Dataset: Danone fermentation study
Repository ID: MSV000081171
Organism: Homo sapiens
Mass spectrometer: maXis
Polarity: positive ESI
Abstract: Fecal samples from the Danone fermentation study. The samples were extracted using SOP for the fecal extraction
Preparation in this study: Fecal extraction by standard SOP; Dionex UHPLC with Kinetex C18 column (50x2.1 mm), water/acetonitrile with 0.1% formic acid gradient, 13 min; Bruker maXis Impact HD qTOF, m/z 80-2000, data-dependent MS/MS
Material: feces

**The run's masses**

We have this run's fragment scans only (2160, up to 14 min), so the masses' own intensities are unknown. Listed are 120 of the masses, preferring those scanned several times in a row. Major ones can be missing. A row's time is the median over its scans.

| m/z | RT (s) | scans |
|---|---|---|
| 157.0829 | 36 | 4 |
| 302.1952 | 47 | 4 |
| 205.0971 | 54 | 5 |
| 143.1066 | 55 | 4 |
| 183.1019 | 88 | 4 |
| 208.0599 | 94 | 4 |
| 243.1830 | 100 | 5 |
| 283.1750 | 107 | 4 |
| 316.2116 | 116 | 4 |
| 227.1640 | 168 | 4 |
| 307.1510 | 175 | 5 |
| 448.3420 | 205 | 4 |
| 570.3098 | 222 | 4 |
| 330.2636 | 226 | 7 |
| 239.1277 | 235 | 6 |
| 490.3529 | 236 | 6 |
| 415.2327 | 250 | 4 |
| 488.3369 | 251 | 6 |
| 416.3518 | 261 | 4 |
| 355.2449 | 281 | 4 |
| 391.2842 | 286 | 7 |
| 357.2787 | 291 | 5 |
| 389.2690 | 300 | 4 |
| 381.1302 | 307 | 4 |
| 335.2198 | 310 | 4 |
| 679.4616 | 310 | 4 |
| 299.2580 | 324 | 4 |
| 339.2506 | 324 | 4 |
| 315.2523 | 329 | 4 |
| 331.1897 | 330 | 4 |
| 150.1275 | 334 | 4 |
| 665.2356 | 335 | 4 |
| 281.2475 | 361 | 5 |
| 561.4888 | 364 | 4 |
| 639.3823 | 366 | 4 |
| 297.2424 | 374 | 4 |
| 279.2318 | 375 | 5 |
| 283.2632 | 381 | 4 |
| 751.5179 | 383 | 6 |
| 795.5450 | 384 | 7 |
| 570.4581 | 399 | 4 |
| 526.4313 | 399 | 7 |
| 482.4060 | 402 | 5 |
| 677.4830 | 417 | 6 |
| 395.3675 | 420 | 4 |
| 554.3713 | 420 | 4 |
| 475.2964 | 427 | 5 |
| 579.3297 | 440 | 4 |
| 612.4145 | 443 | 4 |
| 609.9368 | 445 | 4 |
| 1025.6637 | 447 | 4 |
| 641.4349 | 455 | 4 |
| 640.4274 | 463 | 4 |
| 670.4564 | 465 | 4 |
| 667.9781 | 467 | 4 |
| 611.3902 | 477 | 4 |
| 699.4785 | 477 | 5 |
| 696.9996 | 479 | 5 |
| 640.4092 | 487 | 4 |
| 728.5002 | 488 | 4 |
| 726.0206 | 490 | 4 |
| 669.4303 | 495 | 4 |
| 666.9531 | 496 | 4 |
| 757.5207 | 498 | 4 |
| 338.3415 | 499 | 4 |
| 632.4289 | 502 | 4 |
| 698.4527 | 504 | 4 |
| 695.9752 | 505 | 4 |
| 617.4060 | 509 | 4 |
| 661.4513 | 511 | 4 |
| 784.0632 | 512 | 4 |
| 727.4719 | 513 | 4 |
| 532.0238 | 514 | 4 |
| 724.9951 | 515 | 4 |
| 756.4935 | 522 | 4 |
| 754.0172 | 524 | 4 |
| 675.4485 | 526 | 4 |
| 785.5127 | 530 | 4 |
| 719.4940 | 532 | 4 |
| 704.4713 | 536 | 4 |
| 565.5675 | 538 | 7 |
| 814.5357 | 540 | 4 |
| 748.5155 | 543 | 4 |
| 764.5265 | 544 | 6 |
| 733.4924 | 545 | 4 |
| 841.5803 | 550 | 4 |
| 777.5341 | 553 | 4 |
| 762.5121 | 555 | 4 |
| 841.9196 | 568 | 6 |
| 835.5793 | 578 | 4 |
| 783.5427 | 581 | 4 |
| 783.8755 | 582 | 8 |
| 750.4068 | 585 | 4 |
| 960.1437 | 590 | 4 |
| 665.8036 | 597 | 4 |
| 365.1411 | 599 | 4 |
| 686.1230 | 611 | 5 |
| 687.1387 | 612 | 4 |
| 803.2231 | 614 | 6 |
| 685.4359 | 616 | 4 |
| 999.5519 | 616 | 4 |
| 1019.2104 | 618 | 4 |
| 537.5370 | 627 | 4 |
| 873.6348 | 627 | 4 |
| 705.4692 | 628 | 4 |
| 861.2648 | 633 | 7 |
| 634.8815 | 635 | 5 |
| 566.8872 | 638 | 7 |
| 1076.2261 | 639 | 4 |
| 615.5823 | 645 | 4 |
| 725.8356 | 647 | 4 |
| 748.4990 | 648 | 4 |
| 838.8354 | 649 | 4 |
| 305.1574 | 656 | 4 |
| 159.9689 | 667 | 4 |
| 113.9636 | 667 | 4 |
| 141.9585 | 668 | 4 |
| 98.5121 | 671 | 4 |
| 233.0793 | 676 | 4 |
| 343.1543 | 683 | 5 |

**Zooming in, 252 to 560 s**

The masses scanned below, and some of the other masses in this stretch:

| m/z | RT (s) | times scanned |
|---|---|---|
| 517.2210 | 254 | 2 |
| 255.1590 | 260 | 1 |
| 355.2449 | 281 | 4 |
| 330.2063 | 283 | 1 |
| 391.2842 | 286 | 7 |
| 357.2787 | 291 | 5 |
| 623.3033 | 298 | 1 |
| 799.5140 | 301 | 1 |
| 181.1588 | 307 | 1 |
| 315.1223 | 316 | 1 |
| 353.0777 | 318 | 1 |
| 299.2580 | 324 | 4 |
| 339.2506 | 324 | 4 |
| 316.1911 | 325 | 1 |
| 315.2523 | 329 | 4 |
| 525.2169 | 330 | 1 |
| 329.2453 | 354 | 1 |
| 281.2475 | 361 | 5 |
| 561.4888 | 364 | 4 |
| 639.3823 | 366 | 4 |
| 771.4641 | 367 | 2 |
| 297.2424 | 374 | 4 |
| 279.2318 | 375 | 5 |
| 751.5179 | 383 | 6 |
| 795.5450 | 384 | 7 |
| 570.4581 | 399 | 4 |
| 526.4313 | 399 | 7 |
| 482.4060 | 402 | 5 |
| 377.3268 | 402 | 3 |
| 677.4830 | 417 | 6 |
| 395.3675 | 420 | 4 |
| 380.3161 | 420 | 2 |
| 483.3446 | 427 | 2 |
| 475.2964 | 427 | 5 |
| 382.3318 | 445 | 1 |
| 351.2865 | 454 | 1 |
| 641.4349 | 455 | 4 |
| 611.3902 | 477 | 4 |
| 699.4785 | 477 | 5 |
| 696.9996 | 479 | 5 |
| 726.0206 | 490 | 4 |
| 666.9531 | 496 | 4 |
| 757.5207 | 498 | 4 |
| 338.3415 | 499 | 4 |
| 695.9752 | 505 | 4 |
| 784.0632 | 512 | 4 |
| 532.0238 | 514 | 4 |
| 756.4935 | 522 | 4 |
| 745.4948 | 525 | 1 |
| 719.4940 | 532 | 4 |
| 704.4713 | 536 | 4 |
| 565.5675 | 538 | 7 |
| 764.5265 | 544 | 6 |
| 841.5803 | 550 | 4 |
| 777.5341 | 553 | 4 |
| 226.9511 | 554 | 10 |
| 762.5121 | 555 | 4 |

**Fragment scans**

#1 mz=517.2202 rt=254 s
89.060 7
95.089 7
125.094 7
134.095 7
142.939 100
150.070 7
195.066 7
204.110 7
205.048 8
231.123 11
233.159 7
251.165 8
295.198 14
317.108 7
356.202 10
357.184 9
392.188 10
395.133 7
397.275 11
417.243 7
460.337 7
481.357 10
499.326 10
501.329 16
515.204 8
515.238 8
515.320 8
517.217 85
By mass alone: 89.060 C4H9O2+.

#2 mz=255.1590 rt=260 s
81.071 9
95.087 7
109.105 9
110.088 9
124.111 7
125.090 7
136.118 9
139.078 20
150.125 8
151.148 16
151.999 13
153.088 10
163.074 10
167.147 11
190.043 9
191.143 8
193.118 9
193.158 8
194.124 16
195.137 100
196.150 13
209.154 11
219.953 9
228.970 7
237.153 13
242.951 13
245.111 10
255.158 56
Composition C14H23O4+; not identified further. Confidence 0.96.
Fragment ions:
151.148: C11H19+ (C3H4O4 lost)
191.143: C13H19O+ (CH2O2 + H2O lost)
193.158: C13H21O+ (CH2O3 lost)
195.137: C12H19O2+ (C2H4O2 lost)
209.154: C13H21O2+ (CH2O2 lost)
255.158: C14H23O4+ precursor

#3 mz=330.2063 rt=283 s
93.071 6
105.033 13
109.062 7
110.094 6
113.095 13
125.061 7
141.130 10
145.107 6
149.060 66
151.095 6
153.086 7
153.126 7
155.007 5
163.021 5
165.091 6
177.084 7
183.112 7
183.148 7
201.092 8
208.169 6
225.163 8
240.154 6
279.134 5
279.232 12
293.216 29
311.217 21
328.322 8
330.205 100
Composition C20H28NO3+; not identified further.

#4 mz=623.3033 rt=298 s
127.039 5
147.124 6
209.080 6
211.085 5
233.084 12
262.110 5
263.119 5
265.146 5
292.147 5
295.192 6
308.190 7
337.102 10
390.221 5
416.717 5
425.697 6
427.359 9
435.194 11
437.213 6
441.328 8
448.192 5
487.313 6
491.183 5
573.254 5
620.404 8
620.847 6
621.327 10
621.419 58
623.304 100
By mass alone: 147.124 C5H15N4O+, 127.039 C6H7O3+.

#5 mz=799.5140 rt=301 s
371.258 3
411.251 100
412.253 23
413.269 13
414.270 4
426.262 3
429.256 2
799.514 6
Composition C48H72NaO8+; not identified further. Confidence 1.00. Class: Steroids and steroid derivatives.
Fragment ions:
413.269: C26H37O4+
799.514: C48H72NaO8+ precursor

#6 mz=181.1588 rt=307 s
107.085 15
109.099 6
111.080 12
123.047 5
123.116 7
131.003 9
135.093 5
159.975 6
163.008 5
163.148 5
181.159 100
Composition C12H21O+; not identified further. Confidence 0.94.
Fragment ions:
107.085: C8H11+ (C4H10O lost)
111.080: C7H11O+ (C5H10 lost)
123.116: C9H15+ (C3H6O lost)
163.148: C12H19+ (H2O lost)
181.159: C12H21O+ precursor
Ranked candidates for C12H20O [M+H]+:
6,10-dimethylbicyclo[4.4.0]decan-3-one, CC1CCCC2(C)CCC(=O)CC12 (0.22)
4,8a-dimethyl-1,2,3,4,5,8-hexahydronaphthalen-4a-ol, CC1CCCC2(C)CC=CCC12O (0.06)
4a,5-dimethyl-1,3,4,5,6,7,8,8a-octahydronaphthalen-2-one, CC1CCCC2CC(=O)CCC12C (0.04)
something else (0.68)

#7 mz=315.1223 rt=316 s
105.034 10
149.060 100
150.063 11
Tentatively Diethylene glycol dibenzoate, O=C(OCCOCCOC(=O)c1ccccc1)c1ccccc1 (C18H18O5, [M+H]+). Confidence 0.62.
Fragment ions:
105.034: C7H5O+
149.060: C9H9O2+ (C9H10O3 lost)
Ranked candidates for C18H18O5 [M+H]+:
Diethylene glycol dibenzoate, O=C(OCCOCCOC(=O)c1ccccc1)c1ccccc1 (0.62)
something else (0.38)

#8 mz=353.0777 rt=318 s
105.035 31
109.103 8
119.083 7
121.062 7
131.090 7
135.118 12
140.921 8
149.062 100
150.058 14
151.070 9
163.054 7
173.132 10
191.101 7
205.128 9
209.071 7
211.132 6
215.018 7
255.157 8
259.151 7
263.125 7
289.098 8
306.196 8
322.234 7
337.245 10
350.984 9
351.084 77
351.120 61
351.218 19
Comes out with scan 7, and the two masses fit one molecule, C18H18O5, as [M+H]+ there and [M+K]+ here. From this scan alone: By mass alone: 173.132 C13H17+.

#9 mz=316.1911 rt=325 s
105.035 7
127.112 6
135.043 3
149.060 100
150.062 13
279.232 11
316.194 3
Best ion formula, uncertain: C19H26NO3+. Confidence 0.88. Class: Benzodioxoles. A better scan would help confirm this.
Fragment ions:
127.112: C8H15O+ (C11H11NO2 lost)
149.060: C9H9O2+ (C10H17NO lost)
316.194: C19H26NO3+ precursor

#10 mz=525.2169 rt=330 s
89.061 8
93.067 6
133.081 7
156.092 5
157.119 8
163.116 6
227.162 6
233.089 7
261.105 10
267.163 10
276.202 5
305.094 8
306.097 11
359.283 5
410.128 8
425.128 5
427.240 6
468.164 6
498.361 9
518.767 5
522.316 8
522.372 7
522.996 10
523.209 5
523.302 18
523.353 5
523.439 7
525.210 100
Precursor loses H3PO4 to 427.240.

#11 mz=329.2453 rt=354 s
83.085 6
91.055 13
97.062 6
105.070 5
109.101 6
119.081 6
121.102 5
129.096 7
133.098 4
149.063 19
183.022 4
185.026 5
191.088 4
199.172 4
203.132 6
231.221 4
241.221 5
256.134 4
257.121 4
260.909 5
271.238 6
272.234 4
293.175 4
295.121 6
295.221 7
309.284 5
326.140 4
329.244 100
By mass alone: 119.081 C4H11N2O2+, 109.101 C8H13+, 105.070 C8H9+, 83.085 C6H11+.

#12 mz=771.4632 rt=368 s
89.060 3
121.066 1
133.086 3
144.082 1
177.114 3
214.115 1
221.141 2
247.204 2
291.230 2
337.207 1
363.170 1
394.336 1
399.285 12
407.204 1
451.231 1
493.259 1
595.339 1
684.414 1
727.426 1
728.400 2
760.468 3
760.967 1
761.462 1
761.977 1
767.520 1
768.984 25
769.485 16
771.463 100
By mass alone: 133.086 C6H13O3+, 89.060 C4H9O2+.

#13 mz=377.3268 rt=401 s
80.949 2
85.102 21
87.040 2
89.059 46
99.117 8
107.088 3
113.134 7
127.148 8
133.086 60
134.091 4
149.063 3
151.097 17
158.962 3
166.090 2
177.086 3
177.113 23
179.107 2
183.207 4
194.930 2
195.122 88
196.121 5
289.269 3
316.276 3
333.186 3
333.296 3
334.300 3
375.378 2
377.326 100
By mass alone: 151.097 C7H11N4+, 133.086 C6H13O3+, 127.148 C9H19+, 99.117 C7H15+. Possible markers: 133.086 (polyethylene glycol unit).

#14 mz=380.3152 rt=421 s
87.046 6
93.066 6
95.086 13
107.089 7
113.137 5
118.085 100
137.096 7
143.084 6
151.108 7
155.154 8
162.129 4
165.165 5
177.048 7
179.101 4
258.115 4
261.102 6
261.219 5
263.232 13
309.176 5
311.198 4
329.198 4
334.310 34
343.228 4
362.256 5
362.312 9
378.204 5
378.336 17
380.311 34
Tentatively the lipid FA 18:2 amide of valine (C23H41NO3, [M+H]+). Confidence 0.57.
Fragment ions:
95.086: C7H11+
118.085: C5H12NO2+
137.096: C9H13O+
334.310: C22H40NO+ (CH2O2 lost)
380.311: C23H42NO3+ precursor

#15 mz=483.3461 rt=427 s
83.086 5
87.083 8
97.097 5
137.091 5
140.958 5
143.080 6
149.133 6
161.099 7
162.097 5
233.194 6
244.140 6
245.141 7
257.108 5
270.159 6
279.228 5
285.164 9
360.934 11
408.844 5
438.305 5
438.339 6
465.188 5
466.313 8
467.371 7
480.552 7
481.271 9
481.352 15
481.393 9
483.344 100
Best ion formula, uncertain: C31H47O4+. A better scan would help confirm this.

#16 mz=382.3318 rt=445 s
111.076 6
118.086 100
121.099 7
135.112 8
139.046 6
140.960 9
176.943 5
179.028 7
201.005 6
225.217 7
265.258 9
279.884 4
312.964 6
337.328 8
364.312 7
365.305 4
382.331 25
Likely formula C23H43NO3 ([M+H]+, ion C23H44NO3+). Confidence 0.97. Class: Carboxylic acids and derivatives.
Fragment ions:
118.086: C5H12NO2+
365.305: C23H41O3+ (NH3 lost)
382.331: C23H44NO3+ precursor

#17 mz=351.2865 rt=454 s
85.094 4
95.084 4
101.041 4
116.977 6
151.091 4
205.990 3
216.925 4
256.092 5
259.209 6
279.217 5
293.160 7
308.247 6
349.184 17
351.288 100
Composition C20H40NaO3+; not identified further. This ion alone may not settle the call.

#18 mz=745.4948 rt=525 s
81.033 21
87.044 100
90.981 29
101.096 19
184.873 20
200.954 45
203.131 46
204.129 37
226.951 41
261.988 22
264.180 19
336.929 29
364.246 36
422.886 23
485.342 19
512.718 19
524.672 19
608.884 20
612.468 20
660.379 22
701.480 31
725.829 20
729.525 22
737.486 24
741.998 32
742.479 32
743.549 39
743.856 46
By mass alone: 101.096 C6H13O+, 87.044 C4H7O2+.

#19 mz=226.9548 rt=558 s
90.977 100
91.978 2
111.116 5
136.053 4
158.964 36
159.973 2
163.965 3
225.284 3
Reads as salt cluster ion (C3HO4F3Na3+). Confidence 0.97.

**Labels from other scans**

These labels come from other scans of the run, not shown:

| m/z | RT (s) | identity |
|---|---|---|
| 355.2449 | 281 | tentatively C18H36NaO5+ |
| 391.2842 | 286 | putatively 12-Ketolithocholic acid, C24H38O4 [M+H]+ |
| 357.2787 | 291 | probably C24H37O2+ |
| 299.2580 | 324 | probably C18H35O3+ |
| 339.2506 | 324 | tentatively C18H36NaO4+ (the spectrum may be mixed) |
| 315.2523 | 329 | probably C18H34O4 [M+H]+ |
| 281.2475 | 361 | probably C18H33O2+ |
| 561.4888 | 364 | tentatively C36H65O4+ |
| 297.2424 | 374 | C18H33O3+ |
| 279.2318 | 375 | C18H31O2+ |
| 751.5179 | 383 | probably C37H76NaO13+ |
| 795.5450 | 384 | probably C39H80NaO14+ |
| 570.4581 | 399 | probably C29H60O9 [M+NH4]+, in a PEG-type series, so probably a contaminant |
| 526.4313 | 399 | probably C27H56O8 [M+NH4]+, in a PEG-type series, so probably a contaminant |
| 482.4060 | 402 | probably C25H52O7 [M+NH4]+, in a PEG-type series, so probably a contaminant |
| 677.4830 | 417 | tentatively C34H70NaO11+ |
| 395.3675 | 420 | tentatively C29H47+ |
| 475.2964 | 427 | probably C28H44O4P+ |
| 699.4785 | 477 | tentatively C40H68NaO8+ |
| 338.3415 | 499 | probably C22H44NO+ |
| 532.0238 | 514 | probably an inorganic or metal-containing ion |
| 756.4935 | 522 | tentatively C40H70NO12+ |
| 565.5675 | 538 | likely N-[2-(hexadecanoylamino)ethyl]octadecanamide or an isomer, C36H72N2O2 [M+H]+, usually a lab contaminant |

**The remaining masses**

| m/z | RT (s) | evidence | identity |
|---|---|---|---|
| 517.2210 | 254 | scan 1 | not assigned |
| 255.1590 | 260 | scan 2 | C14H23O4+ |
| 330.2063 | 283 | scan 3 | probably C20H28NO3+ |
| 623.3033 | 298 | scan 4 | not assigned |
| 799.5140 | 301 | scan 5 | C48H72NaO8+ |
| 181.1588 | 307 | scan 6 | C12H21O+ |
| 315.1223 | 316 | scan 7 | tentatively Diethylene glycol dibenzoate, C18H18O5 [M+H]+, usually a lab contaminant |
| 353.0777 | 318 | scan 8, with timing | probably [M+K]+ of the molecule that gives 315.1223 (tentatively Diethylene glycol dibenzoate), usually a lab contaminant |
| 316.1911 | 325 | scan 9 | tentatively C19H26NO3+ |
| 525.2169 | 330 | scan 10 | not assigned |
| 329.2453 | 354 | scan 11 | not assigned |
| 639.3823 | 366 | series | probably a PEG-type polymer or detergent, one of a series with steps of C2H4O |
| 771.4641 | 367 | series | probably a PEG-type polymer or detergent, one of a series with steps of C2H4O |
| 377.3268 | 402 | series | probably a PEG-type polymer or detergent, one of a series with steps of C2H4O |
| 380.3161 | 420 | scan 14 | tentatively FA 18:2 amide of valine, C23H41NO3 [M+H]+ |
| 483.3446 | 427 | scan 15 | tentatively C31H47O4+ |
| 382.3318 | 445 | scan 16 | probably C23H43NO3 [M+H]+ |
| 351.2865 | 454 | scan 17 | probably C20H40NaO3+ |
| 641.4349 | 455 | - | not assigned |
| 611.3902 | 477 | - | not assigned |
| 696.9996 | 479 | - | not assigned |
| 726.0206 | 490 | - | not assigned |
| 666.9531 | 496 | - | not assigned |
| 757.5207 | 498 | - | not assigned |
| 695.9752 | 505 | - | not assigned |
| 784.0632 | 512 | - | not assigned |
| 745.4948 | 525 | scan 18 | not assigned |
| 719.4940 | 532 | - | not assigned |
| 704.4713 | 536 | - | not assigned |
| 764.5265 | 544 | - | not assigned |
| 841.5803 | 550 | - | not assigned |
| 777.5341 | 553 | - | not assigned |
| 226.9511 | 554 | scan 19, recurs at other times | probably a salt cluster ion (perhaps background, or a peak's tail) |
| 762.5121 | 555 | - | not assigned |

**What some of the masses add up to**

- At 316 s, 2 masses probably come from one molecule, tentatively Diethylene glycol dibenzoate (C18H18O5), usually a lab contaminant: 315.1223 [M+H]+ and 353.0777 [M+K]+.